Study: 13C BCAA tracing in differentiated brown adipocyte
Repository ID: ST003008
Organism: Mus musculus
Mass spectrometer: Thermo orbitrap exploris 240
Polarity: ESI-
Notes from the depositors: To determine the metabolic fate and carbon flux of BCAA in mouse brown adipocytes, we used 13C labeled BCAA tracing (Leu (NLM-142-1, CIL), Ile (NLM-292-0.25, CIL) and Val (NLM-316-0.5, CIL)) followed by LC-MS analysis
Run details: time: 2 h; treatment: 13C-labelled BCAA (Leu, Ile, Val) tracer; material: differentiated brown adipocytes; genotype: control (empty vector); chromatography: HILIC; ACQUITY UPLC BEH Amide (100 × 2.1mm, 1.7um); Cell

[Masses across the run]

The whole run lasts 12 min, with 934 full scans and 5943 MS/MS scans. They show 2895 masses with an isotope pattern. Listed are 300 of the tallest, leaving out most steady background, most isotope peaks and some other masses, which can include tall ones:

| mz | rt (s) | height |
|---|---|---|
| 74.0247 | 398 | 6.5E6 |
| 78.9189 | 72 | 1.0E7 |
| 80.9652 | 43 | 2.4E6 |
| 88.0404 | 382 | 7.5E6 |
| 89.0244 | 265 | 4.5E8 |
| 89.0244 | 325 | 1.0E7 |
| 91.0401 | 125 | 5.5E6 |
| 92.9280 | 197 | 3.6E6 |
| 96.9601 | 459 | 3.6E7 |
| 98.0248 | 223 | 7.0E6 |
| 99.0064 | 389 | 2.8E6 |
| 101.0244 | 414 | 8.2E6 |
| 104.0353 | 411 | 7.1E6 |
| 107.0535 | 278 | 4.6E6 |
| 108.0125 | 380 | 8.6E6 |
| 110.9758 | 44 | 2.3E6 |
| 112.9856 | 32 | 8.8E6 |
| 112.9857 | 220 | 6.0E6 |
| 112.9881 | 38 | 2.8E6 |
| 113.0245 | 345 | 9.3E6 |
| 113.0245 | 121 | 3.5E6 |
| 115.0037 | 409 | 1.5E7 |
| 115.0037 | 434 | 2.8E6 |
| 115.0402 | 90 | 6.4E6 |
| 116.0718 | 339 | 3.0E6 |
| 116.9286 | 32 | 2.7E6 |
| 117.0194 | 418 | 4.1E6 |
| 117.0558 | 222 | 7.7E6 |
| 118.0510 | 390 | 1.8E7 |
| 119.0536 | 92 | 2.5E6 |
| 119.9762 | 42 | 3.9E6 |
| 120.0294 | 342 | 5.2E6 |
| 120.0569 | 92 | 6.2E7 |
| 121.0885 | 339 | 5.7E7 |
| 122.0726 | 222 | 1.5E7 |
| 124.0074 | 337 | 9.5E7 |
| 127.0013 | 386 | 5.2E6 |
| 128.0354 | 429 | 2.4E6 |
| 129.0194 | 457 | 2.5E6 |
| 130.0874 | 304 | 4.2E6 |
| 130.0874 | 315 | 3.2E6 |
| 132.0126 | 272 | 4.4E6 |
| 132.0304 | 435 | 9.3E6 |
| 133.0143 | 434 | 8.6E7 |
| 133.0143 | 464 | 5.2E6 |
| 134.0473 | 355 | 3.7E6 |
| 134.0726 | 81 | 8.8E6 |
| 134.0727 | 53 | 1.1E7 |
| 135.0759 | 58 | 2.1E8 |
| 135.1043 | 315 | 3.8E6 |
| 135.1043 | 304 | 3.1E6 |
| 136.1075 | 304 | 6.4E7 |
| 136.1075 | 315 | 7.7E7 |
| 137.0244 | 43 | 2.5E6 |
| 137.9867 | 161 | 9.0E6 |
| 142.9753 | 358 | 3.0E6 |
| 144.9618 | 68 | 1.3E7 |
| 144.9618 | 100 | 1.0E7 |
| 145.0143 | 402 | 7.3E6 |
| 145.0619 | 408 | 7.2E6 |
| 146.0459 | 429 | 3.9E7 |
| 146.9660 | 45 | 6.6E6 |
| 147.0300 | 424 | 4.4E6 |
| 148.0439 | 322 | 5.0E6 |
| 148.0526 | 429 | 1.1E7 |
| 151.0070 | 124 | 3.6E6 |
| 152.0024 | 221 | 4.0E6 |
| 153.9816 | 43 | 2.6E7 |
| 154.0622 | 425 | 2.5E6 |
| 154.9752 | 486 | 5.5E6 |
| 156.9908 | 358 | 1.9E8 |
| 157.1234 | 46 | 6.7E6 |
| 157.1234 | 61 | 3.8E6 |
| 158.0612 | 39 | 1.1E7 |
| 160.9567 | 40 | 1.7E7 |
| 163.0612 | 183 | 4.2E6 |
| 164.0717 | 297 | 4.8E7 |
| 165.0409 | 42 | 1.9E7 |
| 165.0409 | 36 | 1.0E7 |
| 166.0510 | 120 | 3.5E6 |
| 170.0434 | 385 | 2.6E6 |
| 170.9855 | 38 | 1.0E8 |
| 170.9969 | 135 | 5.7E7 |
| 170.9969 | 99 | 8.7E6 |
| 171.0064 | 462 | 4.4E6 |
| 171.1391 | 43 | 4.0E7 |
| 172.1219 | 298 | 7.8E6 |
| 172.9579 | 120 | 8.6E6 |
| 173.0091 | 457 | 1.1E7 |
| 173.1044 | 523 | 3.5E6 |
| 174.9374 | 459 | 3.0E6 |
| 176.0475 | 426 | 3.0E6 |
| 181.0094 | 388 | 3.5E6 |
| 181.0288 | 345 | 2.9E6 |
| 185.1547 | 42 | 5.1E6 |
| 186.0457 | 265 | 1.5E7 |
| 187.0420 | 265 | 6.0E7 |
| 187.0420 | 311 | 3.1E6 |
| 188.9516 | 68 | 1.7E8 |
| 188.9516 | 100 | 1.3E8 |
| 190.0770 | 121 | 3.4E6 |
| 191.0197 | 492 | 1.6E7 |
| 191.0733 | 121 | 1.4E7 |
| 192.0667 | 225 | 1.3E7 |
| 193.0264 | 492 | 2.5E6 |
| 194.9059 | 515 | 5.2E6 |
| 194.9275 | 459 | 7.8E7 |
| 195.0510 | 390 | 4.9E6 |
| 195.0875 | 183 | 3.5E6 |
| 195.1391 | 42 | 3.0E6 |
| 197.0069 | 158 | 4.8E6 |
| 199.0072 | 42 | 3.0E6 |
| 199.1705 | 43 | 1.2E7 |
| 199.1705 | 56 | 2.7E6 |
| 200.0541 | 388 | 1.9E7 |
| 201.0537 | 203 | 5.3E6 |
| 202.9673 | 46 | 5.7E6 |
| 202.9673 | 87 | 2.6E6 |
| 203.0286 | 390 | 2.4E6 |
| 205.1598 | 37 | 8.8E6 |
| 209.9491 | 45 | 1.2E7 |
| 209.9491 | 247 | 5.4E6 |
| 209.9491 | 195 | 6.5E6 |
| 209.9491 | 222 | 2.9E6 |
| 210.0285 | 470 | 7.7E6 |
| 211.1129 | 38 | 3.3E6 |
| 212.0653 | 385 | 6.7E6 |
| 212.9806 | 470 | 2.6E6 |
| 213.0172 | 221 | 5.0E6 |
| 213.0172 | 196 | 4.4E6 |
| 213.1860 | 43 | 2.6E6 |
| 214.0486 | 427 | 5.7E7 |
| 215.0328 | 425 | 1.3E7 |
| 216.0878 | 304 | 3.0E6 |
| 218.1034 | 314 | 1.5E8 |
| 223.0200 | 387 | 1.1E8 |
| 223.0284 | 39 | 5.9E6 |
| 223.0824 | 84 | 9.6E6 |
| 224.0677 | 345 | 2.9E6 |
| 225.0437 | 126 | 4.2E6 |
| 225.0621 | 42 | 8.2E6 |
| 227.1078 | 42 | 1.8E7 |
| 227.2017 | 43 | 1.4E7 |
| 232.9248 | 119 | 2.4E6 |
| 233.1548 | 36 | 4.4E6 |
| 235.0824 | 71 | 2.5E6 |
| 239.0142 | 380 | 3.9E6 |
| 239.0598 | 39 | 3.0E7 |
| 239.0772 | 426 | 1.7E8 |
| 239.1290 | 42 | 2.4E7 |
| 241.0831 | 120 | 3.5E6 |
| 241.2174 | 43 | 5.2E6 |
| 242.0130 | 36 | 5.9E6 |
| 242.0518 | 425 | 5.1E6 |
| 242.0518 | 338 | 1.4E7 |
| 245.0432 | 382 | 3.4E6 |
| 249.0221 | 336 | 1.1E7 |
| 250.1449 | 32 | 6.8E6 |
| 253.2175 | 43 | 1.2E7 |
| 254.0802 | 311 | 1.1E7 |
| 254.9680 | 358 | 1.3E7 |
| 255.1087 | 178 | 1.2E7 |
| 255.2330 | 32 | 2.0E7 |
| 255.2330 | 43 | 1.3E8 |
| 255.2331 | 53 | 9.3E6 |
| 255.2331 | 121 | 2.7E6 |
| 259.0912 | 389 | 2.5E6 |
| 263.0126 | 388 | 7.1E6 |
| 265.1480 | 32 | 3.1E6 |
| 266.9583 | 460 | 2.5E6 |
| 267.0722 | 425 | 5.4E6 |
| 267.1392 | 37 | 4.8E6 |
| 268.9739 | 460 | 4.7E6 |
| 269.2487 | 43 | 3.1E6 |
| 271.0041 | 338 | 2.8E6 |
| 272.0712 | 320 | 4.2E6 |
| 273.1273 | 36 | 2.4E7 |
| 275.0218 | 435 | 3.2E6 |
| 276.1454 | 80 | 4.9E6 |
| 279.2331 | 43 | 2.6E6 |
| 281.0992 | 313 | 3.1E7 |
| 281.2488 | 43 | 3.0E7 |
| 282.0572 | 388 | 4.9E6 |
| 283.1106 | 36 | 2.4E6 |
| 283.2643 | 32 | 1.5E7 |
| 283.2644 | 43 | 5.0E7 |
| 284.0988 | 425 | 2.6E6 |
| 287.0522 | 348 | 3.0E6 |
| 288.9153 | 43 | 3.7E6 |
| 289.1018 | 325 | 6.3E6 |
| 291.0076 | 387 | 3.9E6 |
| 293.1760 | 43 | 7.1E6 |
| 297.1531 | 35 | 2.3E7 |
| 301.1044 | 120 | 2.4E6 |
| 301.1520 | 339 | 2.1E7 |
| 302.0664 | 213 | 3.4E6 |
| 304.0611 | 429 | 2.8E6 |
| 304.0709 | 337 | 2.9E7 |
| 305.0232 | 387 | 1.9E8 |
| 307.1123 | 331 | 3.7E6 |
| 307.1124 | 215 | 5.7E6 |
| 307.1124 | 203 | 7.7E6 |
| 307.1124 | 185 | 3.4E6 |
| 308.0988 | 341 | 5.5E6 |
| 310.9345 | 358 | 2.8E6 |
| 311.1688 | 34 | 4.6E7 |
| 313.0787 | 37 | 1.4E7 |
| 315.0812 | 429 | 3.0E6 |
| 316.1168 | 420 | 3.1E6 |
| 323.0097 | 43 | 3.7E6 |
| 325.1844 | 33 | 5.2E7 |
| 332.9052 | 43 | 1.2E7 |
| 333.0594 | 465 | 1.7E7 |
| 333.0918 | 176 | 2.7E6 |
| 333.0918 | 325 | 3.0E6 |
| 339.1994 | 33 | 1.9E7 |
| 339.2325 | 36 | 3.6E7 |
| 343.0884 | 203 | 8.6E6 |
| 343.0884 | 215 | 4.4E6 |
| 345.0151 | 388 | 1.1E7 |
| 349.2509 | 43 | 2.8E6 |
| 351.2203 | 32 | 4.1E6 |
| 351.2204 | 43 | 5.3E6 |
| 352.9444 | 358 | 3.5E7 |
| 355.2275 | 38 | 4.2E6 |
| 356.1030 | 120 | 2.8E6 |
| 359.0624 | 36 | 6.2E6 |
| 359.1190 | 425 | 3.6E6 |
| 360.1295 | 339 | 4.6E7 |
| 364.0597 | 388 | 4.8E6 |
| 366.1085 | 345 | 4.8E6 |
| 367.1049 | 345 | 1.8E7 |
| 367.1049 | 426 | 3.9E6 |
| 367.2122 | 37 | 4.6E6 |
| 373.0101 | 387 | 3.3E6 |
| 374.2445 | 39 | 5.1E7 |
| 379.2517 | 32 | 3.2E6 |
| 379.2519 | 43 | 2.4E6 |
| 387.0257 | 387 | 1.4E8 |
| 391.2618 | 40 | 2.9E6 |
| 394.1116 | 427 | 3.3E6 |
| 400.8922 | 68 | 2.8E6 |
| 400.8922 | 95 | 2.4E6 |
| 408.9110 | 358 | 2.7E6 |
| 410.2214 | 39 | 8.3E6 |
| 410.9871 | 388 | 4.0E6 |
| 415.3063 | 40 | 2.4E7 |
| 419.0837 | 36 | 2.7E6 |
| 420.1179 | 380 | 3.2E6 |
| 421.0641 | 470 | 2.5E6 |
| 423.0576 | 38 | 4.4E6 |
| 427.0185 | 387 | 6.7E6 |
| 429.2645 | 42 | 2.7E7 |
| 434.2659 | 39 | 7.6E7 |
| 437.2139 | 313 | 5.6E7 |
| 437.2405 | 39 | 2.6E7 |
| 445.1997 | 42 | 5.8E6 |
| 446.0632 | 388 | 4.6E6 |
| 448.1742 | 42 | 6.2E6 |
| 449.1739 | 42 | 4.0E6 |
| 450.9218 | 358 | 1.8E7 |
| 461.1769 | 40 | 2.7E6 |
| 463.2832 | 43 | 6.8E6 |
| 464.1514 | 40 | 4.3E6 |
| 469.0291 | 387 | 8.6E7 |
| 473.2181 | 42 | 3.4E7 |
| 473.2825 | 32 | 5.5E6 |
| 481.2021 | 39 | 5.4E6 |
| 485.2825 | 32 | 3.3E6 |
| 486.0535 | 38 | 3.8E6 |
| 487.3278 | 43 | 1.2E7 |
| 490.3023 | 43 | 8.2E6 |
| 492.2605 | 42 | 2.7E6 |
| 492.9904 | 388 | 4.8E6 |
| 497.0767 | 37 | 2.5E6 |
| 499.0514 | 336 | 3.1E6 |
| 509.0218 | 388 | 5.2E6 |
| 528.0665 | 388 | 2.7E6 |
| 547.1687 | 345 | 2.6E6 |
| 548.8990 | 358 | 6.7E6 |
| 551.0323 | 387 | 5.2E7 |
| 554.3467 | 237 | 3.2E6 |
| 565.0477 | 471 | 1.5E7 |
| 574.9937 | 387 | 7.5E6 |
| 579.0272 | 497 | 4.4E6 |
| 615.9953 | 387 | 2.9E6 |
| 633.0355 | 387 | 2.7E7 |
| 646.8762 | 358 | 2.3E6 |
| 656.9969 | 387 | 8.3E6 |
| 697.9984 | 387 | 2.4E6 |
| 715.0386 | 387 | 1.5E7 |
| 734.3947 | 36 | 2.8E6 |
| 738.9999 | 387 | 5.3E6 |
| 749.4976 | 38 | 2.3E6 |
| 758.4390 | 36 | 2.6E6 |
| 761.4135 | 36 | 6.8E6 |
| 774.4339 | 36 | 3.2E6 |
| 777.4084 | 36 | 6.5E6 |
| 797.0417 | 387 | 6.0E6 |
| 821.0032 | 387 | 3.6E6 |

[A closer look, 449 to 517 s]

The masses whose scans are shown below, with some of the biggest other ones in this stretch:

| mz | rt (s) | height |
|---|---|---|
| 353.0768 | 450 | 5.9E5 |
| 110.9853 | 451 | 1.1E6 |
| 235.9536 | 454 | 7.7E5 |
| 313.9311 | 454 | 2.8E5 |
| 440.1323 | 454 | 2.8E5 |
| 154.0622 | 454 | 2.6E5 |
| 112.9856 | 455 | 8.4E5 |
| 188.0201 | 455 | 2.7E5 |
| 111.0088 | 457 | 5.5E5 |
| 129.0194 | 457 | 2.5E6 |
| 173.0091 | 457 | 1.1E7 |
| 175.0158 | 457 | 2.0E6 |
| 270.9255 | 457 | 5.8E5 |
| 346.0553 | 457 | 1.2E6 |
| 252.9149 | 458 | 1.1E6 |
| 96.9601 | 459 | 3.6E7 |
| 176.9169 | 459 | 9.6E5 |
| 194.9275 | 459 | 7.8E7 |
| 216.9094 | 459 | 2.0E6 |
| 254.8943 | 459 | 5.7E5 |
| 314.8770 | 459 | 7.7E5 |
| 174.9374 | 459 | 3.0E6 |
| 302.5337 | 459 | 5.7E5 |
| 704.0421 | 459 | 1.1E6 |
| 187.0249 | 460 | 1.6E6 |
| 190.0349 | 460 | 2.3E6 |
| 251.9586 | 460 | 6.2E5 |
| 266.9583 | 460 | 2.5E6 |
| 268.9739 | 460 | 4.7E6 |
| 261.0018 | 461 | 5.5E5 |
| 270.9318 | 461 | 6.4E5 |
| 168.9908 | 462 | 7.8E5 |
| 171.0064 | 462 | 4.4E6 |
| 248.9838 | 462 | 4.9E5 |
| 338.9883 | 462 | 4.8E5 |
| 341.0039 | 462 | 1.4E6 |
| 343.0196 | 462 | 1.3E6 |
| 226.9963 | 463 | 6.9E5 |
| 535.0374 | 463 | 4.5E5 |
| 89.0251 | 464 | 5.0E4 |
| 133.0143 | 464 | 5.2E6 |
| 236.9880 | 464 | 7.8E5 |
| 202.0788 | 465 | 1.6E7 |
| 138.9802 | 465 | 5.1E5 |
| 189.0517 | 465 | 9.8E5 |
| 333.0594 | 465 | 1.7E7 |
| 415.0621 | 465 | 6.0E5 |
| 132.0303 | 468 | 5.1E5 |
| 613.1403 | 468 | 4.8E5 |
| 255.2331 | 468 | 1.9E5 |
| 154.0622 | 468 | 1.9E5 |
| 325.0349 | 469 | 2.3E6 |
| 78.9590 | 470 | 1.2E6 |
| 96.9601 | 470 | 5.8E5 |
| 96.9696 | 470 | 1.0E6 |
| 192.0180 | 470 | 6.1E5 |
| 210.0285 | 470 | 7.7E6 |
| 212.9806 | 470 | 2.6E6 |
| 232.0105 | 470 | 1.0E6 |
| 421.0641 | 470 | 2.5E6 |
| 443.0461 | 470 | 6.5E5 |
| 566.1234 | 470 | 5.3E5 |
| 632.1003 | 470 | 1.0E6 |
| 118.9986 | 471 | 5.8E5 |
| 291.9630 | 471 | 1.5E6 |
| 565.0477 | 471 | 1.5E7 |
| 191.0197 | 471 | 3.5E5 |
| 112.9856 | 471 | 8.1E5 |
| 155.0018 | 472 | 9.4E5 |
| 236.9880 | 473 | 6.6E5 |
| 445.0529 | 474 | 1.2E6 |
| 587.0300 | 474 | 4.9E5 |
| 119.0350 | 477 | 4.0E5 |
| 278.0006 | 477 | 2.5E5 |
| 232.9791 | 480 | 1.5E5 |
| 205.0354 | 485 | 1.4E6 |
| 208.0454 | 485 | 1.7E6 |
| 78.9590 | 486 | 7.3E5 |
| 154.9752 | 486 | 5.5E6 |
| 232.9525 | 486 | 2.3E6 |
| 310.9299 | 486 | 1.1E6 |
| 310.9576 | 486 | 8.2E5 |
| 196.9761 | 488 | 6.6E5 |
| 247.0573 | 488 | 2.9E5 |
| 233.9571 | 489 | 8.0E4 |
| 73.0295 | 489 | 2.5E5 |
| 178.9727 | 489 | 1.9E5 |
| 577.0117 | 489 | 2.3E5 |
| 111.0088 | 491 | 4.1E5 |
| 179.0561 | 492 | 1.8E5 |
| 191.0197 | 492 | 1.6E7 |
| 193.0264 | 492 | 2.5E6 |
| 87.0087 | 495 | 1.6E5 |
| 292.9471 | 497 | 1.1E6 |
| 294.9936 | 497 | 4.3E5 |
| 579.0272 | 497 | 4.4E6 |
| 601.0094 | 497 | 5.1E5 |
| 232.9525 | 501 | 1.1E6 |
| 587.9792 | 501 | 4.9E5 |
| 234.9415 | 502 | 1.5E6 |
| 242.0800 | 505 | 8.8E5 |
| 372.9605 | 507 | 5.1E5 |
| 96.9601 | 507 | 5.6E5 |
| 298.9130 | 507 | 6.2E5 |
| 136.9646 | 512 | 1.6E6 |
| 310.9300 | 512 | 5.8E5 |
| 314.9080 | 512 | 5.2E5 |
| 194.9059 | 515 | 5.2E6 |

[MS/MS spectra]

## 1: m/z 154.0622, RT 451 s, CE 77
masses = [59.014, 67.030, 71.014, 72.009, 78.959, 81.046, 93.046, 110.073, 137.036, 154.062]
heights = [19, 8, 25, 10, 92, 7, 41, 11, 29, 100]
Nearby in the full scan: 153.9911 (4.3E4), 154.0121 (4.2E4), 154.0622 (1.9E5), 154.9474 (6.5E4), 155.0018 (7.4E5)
Composition C6H8N3O2-; not identified further.
Peaks:
- 59.014 C2H3O2-
- 67.030 C3H3N2-
- 71.014 C3H3O2-
- 72.009 C2H2NO2-
- 81.046 C4H5N2-
- 93.046 C5H5N2-
- 110.073 C5H8N3-
- 137.036 C6H5N2O2-
- 154.062 precursor

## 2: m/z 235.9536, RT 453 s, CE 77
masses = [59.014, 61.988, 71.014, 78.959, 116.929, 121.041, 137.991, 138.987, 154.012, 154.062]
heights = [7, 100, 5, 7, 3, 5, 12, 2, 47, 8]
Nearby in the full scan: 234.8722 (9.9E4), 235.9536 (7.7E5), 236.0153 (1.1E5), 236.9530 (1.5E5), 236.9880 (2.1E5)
No annotation.

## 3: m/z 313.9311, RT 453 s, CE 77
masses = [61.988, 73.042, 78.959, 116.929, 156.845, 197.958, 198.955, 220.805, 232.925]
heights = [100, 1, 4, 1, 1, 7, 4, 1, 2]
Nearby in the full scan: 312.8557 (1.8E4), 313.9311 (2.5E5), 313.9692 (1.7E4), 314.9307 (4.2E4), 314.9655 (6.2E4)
Ranked ion formulas (unconfirmed): C5H5N3O7PS2-, score 0.15.

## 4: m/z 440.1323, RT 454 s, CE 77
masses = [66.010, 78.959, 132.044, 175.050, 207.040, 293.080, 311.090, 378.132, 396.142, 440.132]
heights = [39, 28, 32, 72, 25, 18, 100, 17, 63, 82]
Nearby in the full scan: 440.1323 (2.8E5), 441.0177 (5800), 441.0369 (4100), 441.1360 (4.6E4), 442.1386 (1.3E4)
Formula C19H19N7O6, ion [M-H]-. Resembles folic acid (Nc1nc(=O)c2nc(CNc3ccc(C(=O)NC(CCC(=O)O)C(=O)O)cc3)cnc2[nH]1) but not peak for peak; possibly an isomer.
Peaks:
- 132.044 C6H4N4-•
- 175.050 C7H5N5O-•
- 207.040 C7H5N5O3-•
- 293.080 C14H9N6O2-
- 311.090 C14H11N6O3-
- 378.132 C18H16N7O3-
- 396.142 C18H18N7O4-
- 440.132 precursor

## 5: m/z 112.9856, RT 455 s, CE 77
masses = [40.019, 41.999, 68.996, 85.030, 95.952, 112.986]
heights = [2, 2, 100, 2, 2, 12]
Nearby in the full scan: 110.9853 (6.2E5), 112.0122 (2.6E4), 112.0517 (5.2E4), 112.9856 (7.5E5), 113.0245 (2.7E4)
Likely Trifluoroacetic acid, O=C(O)C(F)(F)F (C2HF3O2, [M-H]-). Likely class: Carboxylic acids and derivatives.
Ranked candidates for C2HF3O2 [M-H]-:
- Trifluoroacetic acid, O=C(O)C(F)(F)F: 0.82
- not listed: 0.18
Peaks:
- 68.996 CF3-
- 112.986 precursor

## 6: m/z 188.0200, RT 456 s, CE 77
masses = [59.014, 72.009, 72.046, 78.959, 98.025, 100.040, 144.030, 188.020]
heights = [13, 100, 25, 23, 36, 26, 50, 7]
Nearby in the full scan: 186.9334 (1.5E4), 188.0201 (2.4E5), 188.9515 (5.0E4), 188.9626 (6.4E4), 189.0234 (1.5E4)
Ion C6H6NO6-, likely [M-H]- of C6H7NO6; structure open.
Peaks:
- 59.014 C2H3O2-
- 72.009 C2H2NO2-
- 72.046 C3H6NO-
- 98.025 C4H4NO2-
- 100.040 C4H6NO2-
- 144.030 C5H6NO4-
- 188.020 precursor

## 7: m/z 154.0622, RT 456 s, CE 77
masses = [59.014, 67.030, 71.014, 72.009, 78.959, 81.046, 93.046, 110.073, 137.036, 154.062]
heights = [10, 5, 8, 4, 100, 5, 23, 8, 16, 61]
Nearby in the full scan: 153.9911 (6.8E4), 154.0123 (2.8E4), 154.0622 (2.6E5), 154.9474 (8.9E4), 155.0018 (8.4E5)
Composition C6H8N3O2-; not identified further.

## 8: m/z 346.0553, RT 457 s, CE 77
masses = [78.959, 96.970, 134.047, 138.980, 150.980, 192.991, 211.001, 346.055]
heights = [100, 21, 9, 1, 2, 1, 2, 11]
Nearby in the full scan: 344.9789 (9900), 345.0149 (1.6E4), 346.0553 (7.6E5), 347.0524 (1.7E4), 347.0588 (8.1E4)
adenosine 5'-monophosphate, C10H14N5O7P, [M-H]-, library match (level 2). SMILES Nc1ncnc2c1ncn2C1OC(COP(=O)(O)O)C(O)C1O The isomer 3'-AMP (Nc1ncnc2c1ncn2C1OC(CO)C(OP(=O)(O)O)C1O) fits about as well.
Peaks:
- 78.959 O3P-
- 96.970 H2O4P-
- 134.047 C5H4N5-
- 138.980 C2H4O5P-
- 150.980 C3H4O5P-
- 192.991 C5H6O6P-
- 211.001 C5H8O7P-
- 346.055 precursor

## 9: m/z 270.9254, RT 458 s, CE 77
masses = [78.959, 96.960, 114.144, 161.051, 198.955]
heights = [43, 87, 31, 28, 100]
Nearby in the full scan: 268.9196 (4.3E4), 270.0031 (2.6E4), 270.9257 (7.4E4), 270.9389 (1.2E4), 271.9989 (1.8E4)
Likely inorganic or metal-containing ion.

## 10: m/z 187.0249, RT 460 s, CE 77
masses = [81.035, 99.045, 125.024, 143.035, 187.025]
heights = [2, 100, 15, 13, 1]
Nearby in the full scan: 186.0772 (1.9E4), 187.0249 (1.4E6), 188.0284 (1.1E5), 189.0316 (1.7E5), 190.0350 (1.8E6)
Composition C7H7O6-; not identified further.
Peaks:
- 99.045 C5H7O2-
- 125.024 C6H5O3-
- 143.035 C6H7O4-
- 187.025 precursor

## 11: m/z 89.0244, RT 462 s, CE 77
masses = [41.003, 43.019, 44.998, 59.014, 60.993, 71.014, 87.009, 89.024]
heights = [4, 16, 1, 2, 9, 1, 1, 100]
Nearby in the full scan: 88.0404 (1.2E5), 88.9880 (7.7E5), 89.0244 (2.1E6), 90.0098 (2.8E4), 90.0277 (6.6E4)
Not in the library, but it fragments like 4-hydroxycyclohexanecarboxylic acid (O=C(O)C1CCC(O)CC1) offset by -54.0470 = -C4H6. Ion C3H5O3-, neutral C3H6O3. The scaffold is a hypothesis.
Peaks:
- 41.003 C2HO-
- 43.019 C2H3O-
- 44.998 CHO2-
- 59.014 C2H3O2-
- 60.993 CHO3-
- 71.014 C3H3O2-
- 89.024 precursor

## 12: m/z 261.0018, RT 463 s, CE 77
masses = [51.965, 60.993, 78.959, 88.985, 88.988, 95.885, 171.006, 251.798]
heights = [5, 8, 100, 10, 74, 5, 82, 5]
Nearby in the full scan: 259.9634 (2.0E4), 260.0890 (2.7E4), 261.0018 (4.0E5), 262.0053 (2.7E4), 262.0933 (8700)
Best ion formula, uncertain: C5H10O10P-.
Peaks:
- 60.993 CHO3-
- 78.959 O3P-
- 88.988 C2HO4-
- 171.006 C3H8O6P-

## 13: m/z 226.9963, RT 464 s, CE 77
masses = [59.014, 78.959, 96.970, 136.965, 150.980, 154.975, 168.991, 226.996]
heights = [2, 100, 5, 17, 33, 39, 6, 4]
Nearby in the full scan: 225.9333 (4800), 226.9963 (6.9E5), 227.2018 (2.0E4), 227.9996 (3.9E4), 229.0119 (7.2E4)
Ion C5H8O8P-, likely [M-H]- of C5H9O8P; structure open.
Peaks:
- 78.959 O3P-
- 96.970 H2O4P-
- 136.965 C2H2O5P-
- 150.980 C3H4O5P-
- 154.975 C2H4O6P-
- 168.991 C3H6O6P-
- 226.996 precursor

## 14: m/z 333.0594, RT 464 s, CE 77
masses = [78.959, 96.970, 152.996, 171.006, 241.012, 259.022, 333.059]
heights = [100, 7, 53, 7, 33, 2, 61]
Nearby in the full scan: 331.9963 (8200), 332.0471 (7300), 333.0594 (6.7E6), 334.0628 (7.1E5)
Composition C9H18O11P-; not identified further.
Peaks:
- 78.959 O3P-
- 96.970 H2O4P-
- 152.996 C3H6O5P-
- 171.006 C3H8O6P-
- 241.012 C6H10O8P-
- 333.059 precursor

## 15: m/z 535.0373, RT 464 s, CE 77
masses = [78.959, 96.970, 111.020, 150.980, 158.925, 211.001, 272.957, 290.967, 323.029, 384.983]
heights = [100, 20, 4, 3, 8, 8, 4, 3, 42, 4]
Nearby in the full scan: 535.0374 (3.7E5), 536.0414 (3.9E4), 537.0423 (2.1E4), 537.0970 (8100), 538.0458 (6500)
Neutral formula C14H22N2O16P2 ([M-H]-); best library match UDP-xylose, SMILES O=c1ccn(C2OC(COP(=O)(O)OP(=O)(O)OC3OCC(O)C(O)C3O)C(O)C2O)c(=O)[nH]1. Isomers are not excluded.
Peaks:
- 78.959 O3P-
- 96.970 H2O4P-
- 111.020 C4H3N2O2-
- 150.980 C3H4O5P-
- 211.001 C5H8O7P-
- 272.957 C5H7O9P2-
- 290.967 C5H9O10P2-
- 323.029 C9H12N2O9P-
- 384.983 C9H11N2O11P2-

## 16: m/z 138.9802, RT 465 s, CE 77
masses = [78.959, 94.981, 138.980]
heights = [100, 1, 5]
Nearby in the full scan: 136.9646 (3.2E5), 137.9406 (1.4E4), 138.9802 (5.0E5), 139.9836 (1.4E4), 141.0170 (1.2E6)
Composition C2H4O5P-; not identified further.
Peaks:
- 78.959 O3P-
- 138.980 precursor

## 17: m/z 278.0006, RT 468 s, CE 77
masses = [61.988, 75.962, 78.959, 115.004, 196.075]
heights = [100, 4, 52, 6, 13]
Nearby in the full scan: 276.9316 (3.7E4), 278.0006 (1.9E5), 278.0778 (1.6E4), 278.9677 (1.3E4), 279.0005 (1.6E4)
Ranked ion formulas (unconfirmed): C7H9N3O5PS-, score 0.58.

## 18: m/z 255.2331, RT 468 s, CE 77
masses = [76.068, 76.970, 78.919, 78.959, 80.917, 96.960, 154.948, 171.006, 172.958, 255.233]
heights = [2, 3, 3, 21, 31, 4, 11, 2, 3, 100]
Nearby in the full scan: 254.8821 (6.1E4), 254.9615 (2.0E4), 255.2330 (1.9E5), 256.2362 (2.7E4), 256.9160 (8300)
Best ion formula, uncertain: C16H31O2-.

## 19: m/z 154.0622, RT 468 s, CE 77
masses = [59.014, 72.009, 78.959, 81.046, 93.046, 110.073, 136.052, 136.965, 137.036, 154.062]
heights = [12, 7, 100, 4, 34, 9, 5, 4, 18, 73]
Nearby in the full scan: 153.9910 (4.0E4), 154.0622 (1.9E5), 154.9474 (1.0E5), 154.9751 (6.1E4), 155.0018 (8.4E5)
Composition C6H8N3O2-; not identified further.

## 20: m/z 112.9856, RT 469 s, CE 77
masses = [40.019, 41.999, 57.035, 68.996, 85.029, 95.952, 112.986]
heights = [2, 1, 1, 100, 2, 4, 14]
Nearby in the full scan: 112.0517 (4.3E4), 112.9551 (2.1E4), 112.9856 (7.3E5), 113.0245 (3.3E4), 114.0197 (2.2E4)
Likely Trifluoroacetic acid, O=C(O)C(F)(F)F (C2HF3O2, [M-H]-). Likely class: Carboxylic acids and derivatives.
Ranked candidates for C2HF3O2 [M-H]-:
- Trifluoroacetic acid, O=C(O)C(F)(F)F: 0.81
- not listed: 0.19
Peaks:
- 68.996 CF3-
- 112.986 precursor

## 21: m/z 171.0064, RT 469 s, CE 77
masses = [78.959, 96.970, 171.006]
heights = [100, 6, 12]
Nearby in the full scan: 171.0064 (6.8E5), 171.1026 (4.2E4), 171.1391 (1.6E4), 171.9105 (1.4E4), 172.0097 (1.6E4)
[M-H]- of C3H9O6P; best candidate, uncertain: Glycerol 3-phosphate, O=P(O)(O)OCC(O)CO.
Ranked candidates for C3H9O6P [M-H]-:
- Glycerol 3-phosphate, O=P(O)(O)OCC(O)CO: 0.53
- Glycerol 2-phosphate, O=P(O)(O)OC(CO)CO: 0.23
- not listed: 0.24
Peaks:
- 78.959 O3P-
- 96.970 H2O4P-
- 171.006 precursor

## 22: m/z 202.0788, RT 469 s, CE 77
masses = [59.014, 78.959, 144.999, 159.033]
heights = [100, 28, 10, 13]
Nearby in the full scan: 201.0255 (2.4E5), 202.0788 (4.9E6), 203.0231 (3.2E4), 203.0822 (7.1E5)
Composition C12H13NP-; not identified further. Possibly formed in the source. Much of the strong signal is not assigned to this ion.

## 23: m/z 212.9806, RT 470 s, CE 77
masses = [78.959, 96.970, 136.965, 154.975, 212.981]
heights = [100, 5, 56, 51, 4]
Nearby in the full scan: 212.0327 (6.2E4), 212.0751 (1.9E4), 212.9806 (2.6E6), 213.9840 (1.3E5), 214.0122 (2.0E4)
Ion C4H6O8P-, likely [M-H]- of C4H7O8P; structure open. Likely class: Organic phosphoric acids and derivatives.
Ranked candidates for C4H7O8P [M-H]-:
- 2-[carboxymethoxy(hydroxy)phosphoryl]oxyacetic acid, O=C(O)COP(=O)(O)OCC(=O)O: 0.49
- [hydroxy-(2-hydroxyacetyl)oxyphosphoryl] 2-hydroxyacetate, O=C(CO)OP(=O)(O)OC(=O)CO: 0.22
- not listed: 0.29
Peaks:
- 78.959 O3P-
- 96.970 H2O4P-
- 136.965 C2H2O5P-
- 154.975 C2H4O6P-
- 212.981 precursor

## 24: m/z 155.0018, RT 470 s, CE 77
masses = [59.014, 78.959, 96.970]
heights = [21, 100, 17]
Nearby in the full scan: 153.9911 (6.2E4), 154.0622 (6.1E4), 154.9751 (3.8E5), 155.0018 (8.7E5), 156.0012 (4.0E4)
Likely inorganic or metal-containing ion.

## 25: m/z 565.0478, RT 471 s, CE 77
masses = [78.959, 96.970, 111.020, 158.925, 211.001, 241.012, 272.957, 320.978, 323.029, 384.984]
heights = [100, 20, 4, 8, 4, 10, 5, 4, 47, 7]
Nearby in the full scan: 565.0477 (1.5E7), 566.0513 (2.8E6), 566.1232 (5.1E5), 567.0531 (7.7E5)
C15H24N2O17P2, seen as [M-H]-. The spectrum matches Uridine diphosphate glucose, O=c1ccn(C2OC(COP(=O)(O)OP(=O)(O)OC3OC(CO)C(O)C(O)C3O)C(O)C2O)c(=O)[nH]1 (MSI level 2). Stereochemistry is not determined.
Peaks:
- 78.959 O3P-
- 96.970 H2O4P-
- 111.020 C4H3N2O2-
- 211.001 C5H8O7P-
- 241.012 C6H10O8P-
- 272.957 C5H7O9P2-
- 320.978 C6H11O11P2-
- 323.029 C9H12N2O9P-
- 384.984 C9H11N2O11P2-

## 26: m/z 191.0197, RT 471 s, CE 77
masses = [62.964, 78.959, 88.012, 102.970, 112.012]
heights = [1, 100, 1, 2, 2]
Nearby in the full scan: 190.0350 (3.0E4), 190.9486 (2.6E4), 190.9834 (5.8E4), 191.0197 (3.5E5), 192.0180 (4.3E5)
Best ion formula, uncertain: C6H7O7-. Much of the strong signal is not assigned to this ion.

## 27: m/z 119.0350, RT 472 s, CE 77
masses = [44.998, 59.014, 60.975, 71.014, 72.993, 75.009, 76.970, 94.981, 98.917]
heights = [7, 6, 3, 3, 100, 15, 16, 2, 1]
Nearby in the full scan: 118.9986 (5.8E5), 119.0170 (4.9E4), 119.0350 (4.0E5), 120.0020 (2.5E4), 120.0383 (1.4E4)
Composition C4H7O4-; not identified further.
Peaks:
- 44.998 CHO2-
- 59.014 C2H3O2-
- 72.993 C2HO3-
- 75.009 C2H3O3-

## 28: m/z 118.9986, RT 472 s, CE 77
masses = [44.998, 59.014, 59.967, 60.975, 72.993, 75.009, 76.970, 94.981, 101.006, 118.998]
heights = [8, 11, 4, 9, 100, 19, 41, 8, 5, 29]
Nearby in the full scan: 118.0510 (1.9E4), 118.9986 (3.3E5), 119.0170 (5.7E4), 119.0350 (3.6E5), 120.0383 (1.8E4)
Composition C3H3O5-; not identified further.
Peaks:
- 44.998 CHO2-
- 72.993 C2HO3-
- 75.009 C2H3O3-
- 118.998 precursor

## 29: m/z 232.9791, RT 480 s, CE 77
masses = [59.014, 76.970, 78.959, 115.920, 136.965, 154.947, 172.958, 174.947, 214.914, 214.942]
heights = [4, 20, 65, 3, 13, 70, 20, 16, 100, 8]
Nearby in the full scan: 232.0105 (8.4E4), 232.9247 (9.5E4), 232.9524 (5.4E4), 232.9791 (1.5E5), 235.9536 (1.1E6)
Likely inorganic or metal-containing ion. The spectrum may be mixed.

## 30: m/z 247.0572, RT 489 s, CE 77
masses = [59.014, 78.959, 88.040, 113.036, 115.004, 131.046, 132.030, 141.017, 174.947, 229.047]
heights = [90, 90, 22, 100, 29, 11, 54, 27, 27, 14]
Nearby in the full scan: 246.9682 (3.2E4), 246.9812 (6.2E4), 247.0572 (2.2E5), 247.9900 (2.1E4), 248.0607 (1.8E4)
Tentatively Aspartyl-Aspartate, NC(CC(=O)O)C(=O)NC(CC(=O)O)C(=O)O or a related isomer (C8H12N2O7, [M-H]-).
Peaks:
- 59.014 C2H3O2-
- 88.040 C3H6NO2-
- 113.036 C4H5N2O2-
- 115.004 C4H3O4-
- 131.046 C4H7N2O3-
- 132.030 C4H6NO4-
- 229.047 C8H9N2O6-

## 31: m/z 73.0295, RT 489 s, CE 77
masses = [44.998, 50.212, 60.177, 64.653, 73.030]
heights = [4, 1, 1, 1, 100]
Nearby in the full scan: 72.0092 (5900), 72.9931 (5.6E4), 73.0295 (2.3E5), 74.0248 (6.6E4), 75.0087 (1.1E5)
Composition C3H5O2-; not identified further. A better scan would help confirm this.
Ranked candidates:
- propionate, CCC(=O)O as [M-H]-: 0.10
- Hydroxyacetone, CC(=O)CO as [M-H]-: 0.05
- Glycerol, OCC(O)CO as [M-H-H2O]-: 0.03
- Methyl acetate, COC(C)=O as [M-H]-: 0.03
- not listed: 0.79
Peaks:
- 44.998 CHO2-
- 73.030 precursor

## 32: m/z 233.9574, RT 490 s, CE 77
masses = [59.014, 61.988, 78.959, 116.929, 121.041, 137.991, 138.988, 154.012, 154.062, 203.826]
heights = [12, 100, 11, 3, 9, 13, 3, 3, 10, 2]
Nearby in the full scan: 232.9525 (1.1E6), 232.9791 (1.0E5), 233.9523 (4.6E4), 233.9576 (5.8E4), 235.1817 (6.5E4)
No annotation. The spectrum may be mixed.

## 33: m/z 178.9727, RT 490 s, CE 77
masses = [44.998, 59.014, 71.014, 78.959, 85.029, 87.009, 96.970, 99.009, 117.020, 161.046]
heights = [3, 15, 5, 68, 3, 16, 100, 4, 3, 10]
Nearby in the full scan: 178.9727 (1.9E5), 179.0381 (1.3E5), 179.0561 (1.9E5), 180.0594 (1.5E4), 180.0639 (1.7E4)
Probably not a sample metabolite as such: salt cluster ion, C2H5O6PNa-. The spectrum may be mixed.

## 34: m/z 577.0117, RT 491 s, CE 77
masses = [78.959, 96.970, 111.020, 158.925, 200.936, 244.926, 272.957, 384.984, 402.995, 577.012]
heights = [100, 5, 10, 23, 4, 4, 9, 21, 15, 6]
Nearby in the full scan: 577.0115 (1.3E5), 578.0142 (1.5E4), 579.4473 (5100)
Ion C15H19N2O18P2-, likely [M-H]- of C15H20N2O18P2; structure open. Likely class: Pyrimidine nucleotides.
Peaks:
- 78.959 O3P-
- 96.970 H2O4P-
- 111.020 C4H3N2O2-
- 244.926 C3H3O9P2-
- 272.957 C5H7O9P2-
- 384.984 C9H11N2O11P2-
- 402.995 C9H13N2O12P2-
- 577.012 precursor

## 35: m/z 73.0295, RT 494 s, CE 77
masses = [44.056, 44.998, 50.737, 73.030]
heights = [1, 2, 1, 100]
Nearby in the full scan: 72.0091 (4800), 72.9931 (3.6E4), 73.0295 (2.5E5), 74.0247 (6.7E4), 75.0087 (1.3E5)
Composition C3H5O2-; not identified further.
Ranked candidates:
- propionate, CCC(=O)O as [M-H]-: 0.10
- Hydroxyacetone, CC(=O)CO as [M-H]-: 0.05
- Methyl acetate, COC(C)=O as [M-H]-: 0.03
- Glycerol, OCC(O)CO as [M-H-H2O]-: 0.03
- not listed: 0.79
Peaks:
- 44.998 CHO2-
- 73.030 precursor

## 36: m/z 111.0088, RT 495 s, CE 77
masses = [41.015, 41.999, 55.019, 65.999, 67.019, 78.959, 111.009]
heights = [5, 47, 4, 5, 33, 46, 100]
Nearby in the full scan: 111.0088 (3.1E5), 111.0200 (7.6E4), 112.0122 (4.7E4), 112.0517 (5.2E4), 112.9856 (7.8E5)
Composition C5H3O3-; not identified further.

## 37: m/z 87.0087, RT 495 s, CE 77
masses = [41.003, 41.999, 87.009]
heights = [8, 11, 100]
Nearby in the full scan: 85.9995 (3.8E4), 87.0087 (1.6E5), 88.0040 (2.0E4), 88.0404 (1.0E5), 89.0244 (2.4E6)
Composition C3H3O3-; not identified further.

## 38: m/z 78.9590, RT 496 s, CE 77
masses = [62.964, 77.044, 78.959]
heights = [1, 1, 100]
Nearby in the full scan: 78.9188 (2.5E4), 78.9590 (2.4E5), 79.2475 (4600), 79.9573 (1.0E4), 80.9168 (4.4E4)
Likely inorganic or metal-containing ion. A better scan would help confirm this.

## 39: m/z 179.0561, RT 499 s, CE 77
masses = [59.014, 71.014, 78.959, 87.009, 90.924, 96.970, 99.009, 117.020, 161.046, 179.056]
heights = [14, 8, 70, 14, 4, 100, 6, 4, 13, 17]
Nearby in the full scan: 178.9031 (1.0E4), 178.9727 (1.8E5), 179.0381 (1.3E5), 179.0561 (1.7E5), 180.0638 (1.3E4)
Composition C6H11O6-; not identified further. Much of the strong signal is not assigned to this ion. The spectrum may be mixed.

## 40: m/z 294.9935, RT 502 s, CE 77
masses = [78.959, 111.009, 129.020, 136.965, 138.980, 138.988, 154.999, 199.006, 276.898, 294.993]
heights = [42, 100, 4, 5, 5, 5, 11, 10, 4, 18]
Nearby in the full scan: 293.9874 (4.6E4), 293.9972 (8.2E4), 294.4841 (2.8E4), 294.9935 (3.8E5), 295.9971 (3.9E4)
Low-mass fragments fit 111.009 C5H3O3-. Ranked ion formulas (unconfirmed): C12H9O5P2-, score 0.12.

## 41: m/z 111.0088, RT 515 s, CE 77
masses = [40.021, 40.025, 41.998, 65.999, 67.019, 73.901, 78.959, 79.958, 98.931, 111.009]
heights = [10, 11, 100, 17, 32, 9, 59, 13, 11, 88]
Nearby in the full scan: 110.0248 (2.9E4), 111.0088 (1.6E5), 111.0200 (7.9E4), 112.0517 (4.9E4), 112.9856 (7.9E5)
Losses from the precursor: CO2 to 67.019. Low-mass fragments fit 67.019 C4H3O-.

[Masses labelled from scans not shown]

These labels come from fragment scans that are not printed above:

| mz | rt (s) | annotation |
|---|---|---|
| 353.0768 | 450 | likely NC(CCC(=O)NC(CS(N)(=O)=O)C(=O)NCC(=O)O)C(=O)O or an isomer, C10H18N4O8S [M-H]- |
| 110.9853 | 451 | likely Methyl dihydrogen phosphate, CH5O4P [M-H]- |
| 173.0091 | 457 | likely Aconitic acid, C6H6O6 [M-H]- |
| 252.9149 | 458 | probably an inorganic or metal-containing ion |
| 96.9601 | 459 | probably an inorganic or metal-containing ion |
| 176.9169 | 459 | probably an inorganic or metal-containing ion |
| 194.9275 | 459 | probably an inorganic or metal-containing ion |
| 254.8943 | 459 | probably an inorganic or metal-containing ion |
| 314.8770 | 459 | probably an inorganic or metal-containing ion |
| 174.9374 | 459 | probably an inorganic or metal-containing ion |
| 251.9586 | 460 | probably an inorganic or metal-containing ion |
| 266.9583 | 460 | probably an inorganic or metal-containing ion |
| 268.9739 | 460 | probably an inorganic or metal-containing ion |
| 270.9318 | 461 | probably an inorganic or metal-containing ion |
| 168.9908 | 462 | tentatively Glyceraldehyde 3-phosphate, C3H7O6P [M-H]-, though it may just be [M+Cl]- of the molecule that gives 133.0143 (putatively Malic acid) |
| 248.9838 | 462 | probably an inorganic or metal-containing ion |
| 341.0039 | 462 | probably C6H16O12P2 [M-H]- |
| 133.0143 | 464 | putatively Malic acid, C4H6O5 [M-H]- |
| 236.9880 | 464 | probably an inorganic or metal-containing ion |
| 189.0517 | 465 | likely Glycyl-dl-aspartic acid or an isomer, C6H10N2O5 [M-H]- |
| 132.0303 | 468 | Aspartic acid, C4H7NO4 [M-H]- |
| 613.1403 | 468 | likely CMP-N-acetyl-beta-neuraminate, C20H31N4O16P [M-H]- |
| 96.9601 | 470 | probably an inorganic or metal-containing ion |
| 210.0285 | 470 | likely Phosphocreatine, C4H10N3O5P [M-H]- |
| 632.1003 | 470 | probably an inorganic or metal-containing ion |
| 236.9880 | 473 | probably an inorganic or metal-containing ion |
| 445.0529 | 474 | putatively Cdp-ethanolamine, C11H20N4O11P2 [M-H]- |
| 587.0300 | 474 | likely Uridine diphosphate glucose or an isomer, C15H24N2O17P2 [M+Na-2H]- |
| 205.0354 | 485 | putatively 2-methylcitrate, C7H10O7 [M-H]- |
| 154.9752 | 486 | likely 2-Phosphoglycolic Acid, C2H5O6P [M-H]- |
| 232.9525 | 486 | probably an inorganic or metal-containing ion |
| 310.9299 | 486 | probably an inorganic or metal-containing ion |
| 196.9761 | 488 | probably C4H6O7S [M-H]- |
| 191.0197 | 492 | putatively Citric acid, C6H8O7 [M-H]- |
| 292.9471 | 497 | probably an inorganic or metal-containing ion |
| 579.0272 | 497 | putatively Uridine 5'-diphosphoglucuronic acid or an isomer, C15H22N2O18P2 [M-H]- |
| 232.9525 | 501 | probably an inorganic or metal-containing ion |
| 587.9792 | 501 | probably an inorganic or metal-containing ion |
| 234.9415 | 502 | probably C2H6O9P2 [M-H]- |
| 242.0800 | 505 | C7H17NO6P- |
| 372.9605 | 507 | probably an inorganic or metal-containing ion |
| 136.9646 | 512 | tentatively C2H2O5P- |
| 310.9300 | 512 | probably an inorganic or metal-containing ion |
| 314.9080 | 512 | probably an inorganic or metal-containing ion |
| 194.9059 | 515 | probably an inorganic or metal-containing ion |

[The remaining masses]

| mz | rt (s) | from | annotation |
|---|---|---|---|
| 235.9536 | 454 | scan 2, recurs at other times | no label (perhaps background, or a peak's tail) |
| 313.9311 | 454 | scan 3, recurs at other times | no label (perhaps background, or a peak's tail) |
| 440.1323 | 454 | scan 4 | tentatively folic acid or an isomer, C19H19N7O6 [M-H]- |
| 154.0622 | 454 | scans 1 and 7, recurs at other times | C6H8N3O2- (perhaps background, or a peak's tail) |
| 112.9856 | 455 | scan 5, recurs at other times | likely Trifluoroacetic acid, C2HF3O2 [M-H]-, usually a lab contaminant (perhaps background, or a peak's tail) |
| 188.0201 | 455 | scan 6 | probably C6H7NO6 [M-H]- |
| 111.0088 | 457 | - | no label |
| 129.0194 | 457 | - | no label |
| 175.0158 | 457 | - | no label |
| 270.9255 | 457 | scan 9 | probably an inorganic or metal-containing ion |
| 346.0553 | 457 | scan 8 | putatively adenosine 5'-monophosphate or an isomer, C10H14N5O7P [M-H]- |
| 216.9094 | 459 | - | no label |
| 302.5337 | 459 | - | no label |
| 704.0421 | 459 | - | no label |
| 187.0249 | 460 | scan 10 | C7H7O6- |
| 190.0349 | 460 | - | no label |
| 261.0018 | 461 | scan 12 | tentatively C5H10O10P- |
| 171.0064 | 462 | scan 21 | tentatively Glycerol 3-phosphate, C3H9O6P [M-H]- |
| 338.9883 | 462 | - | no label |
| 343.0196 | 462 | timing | probably [2M-H]- of the molecule that gives 171.0064 (tentatively Glycerol 3-phosphate) |
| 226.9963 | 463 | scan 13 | probably C5H9O8P [M-H]- |
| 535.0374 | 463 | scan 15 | putatively UDP-xylose or an isomer, C14H22N2O16P2 [M-H]- |
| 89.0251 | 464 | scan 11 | C3H5O3- |
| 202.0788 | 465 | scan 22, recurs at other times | probably C12H13NP- (the spectrum may be mixed) (perhaps background, or a peak's tail) |
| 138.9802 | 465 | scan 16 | C2H4O5P- |
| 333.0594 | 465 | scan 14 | C9H18O11P- |
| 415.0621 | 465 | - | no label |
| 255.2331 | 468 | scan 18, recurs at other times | tentatively C16H31O2- (perhaps background, or a peak's tail) |
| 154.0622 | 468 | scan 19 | probably C6H8N3O2- |
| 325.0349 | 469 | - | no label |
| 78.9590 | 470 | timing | probably an in-source fragment of the molecule that gives 565.0477 (putatively Uridine diphosphate glucose or an isomer) |
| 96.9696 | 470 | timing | probably an in-source fragment of the molecule that gives 565.0477 (putatively Uridine diphosphate glucose or an isomer) |
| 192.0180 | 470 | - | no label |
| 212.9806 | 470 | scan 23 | probably C4H7O8P [M-H]- |
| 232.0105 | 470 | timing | probably [M+Na-2H]- of the molecule that gives 210.0285 (likely Phosphocreatine) |
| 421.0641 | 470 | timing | probably [2M-H]- of the molecule that gives 210.0285 (likely Phosphocreatine) |
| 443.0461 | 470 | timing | probably [2M+Na-2H]- of the molecule that gives 210.0285 (likely Phosphocreatine) |
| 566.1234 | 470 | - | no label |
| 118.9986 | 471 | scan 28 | C3H3O5- |
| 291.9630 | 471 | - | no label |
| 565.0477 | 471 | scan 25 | putatively Uridine diphosphate glucose or an isomer, C15H24N2O17P2 [M-H]- |
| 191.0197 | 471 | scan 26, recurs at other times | tentatively C6H7O7- (the spectrum may be mixed) (perhaps background, or a peak's tail) |
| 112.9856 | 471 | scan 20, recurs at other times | likely Trifluoroacetic acid, C2HF3O2 [M-H]-, usually a lab contaminant (perhaps background, or a peak's tail) |
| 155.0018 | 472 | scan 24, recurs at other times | probably an inorganic or metal-containing ion (perhaps background, or a peak's tail) |
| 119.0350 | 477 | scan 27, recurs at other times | C4H7O4- (perhaps background, or a peak's tail) |
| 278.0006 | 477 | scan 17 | no label |
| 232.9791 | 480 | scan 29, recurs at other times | probably an inorganic or metal-containing ion (perhaps background, or a peak's tail) |
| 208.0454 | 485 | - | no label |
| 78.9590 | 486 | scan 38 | probably an inorganic or metal-containing ion |
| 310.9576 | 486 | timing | probably [2M-H]- of the molecule that gives 154.9752 (likely 2-Phosphoglycolic Acid) |
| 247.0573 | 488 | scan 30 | tentatively Aspartyl-Aspartate or an isomer, C8H12N2O7 [M-H]- |
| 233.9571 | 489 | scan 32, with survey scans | probably an isotope peak of 232.9525 |
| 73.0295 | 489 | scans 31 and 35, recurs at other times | probably C3H5O2- (perhaps background, or a peak's tail) |
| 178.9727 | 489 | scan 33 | probably a salt cluster ion |
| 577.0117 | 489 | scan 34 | probably C15H20N2O18P2 [M-H]- |
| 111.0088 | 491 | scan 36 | probably C5H3O3- |
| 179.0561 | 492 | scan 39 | probably C6H11O6- (the spectrum may be mixed) |
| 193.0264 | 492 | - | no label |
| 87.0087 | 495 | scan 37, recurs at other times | probably C3H3O3- (perhaps background, or a peak's tail) |
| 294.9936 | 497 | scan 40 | no label |
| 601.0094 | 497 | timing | probably [M+Na-2H]- of the molecule that gives 579.0272 (putatively Uridine 5'-diphosphoglucuronic acid or an isomer) |
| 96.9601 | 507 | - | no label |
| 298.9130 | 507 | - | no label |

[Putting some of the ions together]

- At 462 s, 2 masses probably come from one molecule, tentatively Glycerol 3-phosphate (C3H9O6P): 171.0064 [M-H]- and 343.0196 [2M-H]-.
- At 470 s, 4 masses probably come from one molecule, likely Phosphocreatine (C4H10N3O5P): 210.0285 [M-H]-, 232.0105 [M+Na-2H]-, 421.0641 [2M-H]- and 443.0461 [2M+Na-2H]-.
- At 471 s, 3 masses probably come from one molecule, putatively Uridine diphosphate glucose or an isomer (C15H24N2O17P2): 565.0477 [M-H]-, 78.9590 fragment and 96.9696 fragment.
- At 486 s, 2 masses probably come from one molecule, likely 2-Phosphoglycolic Acid (C2H5O6P): 154.9752 [M-H]- and 310.9576 [2M-H]-.
- At 497 s, 2 masses probably come from one molecule, putatively Uridine 5'-diphosphoglucuronic acid or an isomer (C15H22N2O18P2): 579.0272 [M-H]- and 601.0094 [M+Na-2H]-.